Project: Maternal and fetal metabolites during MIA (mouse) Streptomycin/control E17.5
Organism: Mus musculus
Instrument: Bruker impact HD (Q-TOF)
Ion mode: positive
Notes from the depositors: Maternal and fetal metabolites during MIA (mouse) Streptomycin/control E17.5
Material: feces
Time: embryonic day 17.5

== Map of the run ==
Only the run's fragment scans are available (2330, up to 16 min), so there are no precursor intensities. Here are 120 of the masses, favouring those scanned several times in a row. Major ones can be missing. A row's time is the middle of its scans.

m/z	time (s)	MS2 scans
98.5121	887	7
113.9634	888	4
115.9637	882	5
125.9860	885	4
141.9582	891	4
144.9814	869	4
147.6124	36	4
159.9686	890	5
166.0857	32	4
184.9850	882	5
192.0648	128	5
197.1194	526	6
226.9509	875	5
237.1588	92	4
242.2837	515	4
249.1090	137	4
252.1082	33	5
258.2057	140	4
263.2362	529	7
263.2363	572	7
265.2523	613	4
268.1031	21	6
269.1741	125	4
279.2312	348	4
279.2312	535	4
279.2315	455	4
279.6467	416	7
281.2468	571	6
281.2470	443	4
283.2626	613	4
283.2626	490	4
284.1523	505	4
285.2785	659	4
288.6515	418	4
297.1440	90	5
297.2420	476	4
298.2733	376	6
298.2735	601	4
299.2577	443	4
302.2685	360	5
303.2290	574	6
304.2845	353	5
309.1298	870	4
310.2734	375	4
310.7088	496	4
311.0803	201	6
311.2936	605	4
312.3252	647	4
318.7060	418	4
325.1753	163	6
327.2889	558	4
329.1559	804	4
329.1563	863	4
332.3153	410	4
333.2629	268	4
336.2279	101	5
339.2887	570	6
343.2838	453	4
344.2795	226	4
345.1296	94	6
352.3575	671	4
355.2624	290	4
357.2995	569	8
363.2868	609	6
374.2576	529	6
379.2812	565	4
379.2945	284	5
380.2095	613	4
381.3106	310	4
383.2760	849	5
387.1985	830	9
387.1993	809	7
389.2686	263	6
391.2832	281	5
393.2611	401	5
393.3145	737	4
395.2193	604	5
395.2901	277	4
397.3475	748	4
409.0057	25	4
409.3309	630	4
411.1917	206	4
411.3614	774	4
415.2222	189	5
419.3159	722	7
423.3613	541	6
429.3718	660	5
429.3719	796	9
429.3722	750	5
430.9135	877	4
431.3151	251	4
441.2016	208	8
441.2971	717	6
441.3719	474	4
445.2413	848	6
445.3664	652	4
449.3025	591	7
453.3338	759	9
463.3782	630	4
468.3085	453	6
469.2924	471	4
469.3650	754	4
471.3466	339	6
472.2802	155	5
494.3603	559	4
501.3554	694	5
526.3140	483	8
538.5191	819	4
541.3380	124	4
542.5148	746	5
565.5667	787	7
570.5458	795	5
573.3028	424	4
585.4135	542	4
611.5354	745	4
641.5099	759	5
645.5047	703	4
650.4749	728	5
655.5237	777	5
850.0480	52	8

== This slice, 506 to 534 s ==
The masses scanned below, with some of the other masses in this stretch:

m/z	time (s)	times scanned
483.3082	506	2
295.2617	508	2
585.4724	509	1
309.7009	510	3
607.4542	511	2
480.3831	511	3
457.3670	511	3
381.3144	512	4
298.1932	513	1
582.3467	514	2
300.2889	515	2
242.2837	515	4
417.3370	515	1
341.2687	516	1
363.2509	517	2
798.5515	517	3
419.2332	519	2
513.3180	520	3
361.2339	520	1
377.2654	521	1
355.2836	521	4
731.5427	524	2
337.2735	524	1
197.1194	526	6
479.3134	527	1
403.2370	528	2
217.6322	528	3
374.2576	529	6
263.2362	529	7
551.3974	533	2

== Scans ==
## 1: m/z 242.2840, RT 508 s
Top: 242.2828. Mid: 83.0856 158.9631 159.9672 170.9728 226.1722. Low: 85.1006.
Composition C16H36N+; not identified further.

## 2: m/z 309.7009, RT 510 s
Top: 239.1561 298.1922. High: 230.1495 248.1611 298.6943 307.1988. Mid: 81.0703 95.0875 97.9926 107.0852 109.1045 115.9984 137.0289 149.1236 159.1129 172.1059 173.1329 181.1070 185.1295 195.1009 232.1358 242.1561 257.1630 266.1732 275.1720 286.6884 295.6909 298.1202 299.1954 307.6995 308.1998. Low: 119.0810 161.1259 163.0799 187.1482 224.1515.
By mass alone: 107.0852 C8H11+, 81.0703 C6H9+.

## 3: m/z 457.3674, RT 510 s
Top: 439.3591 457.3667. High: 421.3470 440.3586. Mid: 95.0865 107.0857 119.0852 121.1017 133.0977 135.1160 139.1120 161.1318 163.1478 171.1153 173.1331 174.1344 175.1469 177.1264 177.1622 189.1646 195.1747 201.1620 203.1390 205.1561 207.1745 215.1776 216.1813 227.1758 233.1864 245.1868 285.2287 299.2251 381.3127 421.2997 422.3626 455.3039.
Composition C30H49O3+; not identified further. A better scan would help confirm this.

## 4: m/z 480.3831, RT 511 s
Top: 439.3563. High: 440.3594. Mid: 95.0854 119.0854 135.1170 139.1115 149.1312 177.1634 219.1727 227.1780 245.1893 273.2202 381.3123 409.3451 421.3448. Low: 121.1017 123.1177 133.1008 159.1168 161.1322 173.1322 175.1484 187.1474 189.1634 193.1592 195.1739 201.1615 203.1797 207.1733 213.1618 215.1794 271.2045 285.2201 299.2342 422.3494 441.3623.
Best ion formula, uncertain: C32H50NO2+. Another ion of the same compound would help confirm this.
Peak assignments: 95.0854 C7H11+ | 119.0854 C9H11+ | 135.1170 C10H15+ | 139.1115 C9H15O+ | 149.1312 C11H17+ | 161.1322 C12H17+ | 175.1484 C13H19+ | 177.1634 C13H21+ | 219.1727 C15H23O+ | 227.1780 C17H23+ | 245.1893 C17H25O+ | 273.2202 C19H29O+ | 285.2201 C20H29O+ (C12H21NO lost) | 381.3123 C27H41O+ (C5H9NO lost) | 409.3451 C29H45O+ (C3H5NO lost) | 421.3448 C30H45O+ (C2H5NO lost) | 439.3563 C30H47O2+ (C2H3N lost)

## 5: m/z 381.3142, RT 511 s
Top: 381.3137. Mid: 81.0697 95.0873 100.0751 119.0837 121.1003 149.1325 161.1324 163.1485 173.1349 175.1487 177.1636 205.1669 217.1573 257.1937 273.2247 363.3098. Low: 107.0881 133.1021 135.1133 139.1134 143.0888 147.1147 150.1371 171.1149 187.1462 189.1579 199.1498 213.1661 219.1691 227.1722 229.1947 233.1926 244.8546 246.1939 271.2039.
By mass alone: 163.1485 C12H19+, 161.1324 C12H17+, 149.1325 C11H17+, 121.1003 C9H13+, 81.0697 C6H9+.

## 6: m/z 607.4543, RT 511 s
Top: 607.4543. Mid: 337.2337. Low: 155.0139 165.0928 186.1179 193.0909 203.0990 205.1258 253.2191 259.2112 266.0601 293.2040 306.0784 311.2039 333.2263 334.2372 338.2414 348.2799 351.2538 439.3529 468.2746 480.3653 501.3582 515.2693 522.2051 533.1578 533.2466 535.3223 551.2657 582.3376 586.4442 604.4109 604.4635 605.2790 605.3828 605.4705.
Best ion formula, uncertain: C34H64NaO7+.
Peak assignments: 333.2263 C17H33O6+ | 337.2337 C18H34NaO4+ | 351.2538 C21H35O4+ | 607.4543 C34H64NaO7+ precursor

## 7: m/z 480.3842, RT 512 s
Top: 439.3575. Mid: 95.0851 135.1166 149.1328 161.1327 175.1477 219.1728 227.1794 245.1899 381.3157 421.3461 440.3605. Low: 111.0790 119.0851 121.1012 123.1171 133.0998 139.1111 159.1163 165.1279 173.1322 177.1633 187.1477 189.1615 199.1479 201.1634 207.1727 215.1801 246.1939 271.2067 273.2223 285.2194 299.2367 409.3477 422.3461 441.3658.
Ranked ion formulas (unconfirmed): C32H50NO2+, score 0.54. Under C32H50NO2+: assigned ions: 439.3575 C30H47O2+, 421.3461 C30H45O+, 381.3157 C27H41O+, 245.1899 C17H25O+, 227.1794 C17H23+, 219.1728 C15H23O+, 175.1477 C13H19+, 161.1327 C12H17+, 149.1328 C11H17+, 139.1111 C9H15O+, 135.1166 C10H15+, 133.0998 C10H13+, 121.1012 C9H13+, 119.0851 C9H11+, 95.0851 C7H11+.

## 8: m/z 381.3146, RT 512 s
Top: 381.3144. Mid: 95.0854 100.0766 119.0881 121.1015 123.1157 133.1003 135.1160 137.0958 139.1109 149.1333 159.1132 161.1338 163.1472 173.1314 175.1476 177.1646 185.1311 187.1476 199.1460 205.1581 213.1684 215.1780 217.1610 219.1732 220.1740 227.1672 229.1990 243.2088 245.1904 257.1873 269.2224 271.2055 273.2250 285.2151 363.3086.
Best ion formula, uncertain: C27H41O+.

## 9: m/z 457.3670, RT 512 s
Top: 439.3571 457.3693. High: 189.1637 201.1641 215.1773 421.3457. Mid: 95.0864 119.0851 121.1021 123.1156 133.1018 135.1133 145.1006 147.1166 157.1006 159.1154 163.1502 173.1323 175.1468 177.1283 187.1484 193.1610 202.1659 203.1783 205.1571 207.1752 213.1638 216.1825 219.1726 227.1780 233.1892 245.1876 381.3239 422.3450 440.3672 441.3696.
Neutral losses: H2O to 439.3571, 2 H2O to 421.3457. By mass alone: 173.1323 C13H17+, 157.1006 C12H13+, 147.1166 C11H15+, 145.1006 C11H13+, 119.0851 C9H11+.

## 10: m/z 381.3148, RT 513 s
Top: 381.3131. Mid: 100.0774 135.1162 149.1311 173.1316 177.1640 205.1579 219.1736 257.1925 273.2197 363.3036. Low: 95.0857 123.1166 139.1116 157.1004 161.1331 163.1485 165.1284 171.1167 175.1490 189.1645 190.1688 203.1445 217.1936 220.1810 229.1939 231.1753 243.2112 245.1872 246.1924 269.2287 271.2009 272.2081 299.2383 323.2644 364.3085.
Best ion formula, uncertain: C27H41O+.
Peak assignments: 95.0857 C7H11+ | 123.1166 C9H15+ | 135.1162 C10H15+ | 139.1116 C9H15O+ | 149.1311 C11H17+ | 157.1004 C12H13+ | 163.1485 C12H19+ | 171.1167 C13H15+ | 173.1316 C13H17+ | 177.1640 C13H21+ | 205.1579 C14H21O+ (C13H20 lost) | 217.1936 C16H25+ (C11H16O lost) | 219.1736 C15H23O+ (C12H18 lost) | 220.1810 C15H24O+• | 229.1939 C17H25+ (C10H16O lost) | 243.2112 C18H27+ (C9H14O lost) | 273.2197 C19H29O+ (C8H12 lost) | 363.3036 C27H39+ (H2O lost) | 381.3131 C27H41O+ precursor

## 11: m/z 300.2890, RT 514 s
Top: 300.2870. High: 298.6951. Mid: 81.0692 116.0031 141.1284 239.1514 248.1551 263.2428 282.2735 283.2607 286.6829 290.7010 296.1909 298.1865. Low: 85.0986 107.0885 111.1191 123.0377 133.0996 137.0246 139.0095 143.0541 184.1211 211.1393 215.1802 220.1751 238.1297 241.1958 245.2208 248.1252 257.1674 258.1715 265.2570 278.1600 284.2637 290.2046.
Composition C18H38NO2+; not identified further.

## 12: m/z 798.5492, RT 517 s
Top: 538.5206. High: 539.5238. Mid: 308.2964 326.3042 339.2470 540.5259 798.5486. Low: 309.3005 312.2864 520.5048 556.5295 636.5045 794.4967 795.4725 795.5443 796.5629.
C40H81NO12P+; most likely C40H80NO12P as [M+H]+. No structure assigned.
Peak assignments: 326.3042 C20H40NO2+ | 520.5048 C34H66NO2+ | 538.5206 C34H68NO3+ | 798.5486 C40H81NO12P+ precursor

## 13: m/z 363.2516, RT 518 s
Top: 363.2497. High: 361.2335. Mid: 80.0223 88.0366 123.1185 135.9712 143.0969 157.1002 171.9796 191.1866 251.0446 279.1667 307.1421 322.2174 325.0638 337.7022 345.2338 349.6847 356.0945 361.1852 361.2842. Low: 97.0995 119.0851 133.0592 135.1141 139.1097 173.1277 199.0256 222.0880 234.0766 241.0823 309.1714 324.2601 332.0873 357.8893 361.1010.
By mass alone: 157.1002 C12H13+, 119.0851 C9H11+.

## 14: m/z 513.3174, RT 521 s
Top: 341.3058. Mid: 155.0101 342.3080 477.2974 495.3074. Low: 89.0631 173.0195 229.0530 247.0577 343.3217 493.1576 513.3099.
Tentatively the lipid LPG 18:0 (C24H49O9P, [M+H]+).
Peak assignments: 155.0101 C3H8O5P+ | 341.3058 C21H41O3+ (C3H9O6P lost) | 477.2974 C24H46O7P+ (2 H2O lost) | 495.3074 C24H48O8P+ (H2O lost)

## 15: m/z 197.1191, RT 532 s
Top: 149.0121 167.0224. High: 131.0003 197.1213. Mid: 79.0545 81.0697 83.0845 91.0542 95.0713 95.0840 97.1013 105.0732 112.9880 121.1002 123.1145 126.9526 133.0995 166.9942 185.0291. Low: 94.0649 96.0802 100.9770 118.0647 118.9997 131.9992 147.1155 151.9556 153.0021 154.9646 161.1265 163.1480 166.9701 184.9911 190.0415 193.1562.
By mass alone: 97.1013 C7H13+, 91.0542 C7H7+, 79.0545 C6H7+.

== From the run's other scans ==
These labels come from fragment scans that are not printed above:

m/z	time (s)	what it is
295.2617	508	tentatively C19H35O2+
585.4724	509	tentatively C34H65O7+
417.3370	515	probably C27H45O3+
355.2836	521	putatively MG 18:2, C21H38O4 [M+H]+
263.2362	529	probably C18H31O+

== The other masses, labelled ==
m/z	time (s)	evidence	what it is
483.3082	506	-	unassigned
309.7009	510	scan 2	unassigned
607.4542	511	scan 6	tentatively C34H64NaO7+
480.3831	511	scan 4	tentatively C32H50NO2+
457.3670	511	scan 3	probably C30H49O3+
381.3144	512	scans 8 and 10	tentatively C27H41O+
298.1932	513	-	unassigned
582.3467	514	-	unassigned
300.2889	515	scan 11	probably C18H38NO2+
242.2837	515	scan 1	probably C16H36N+
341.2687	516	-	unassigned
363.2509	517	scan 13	unassigned
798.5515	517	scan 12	probably C40H80NO12P [M+H]+
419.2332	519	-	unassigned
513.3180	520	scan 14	tentatively LPG 18:0, C24H49O9P [M+H]+
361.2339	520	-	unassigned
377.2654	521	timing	probably [M+Na]+ of the molecule that gives 355.2836 (putatively MG 18:2)
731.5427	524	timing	probably [2M+Na]+ of the molecule that gives 355.2836 (putatively MG 18:2)
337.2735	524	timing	probably [M+H-H2O]+ of the molecule that gives 355.2836 (putatively MG 18:2)
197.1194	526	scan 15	unassigned
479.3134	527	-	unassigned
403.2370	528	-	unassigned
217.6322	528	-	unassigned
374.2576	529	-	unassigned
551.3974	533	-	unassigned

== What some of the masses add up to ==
- At 521 s, 4 masses probably come from one molecule, putatively MG 18:2 (C21H38O4): 355.2836 [M+H]+, 377.2654 [M+Na]+, 337.2735 [M+H-H2O]+ and 731.5427 [2M+Na]+.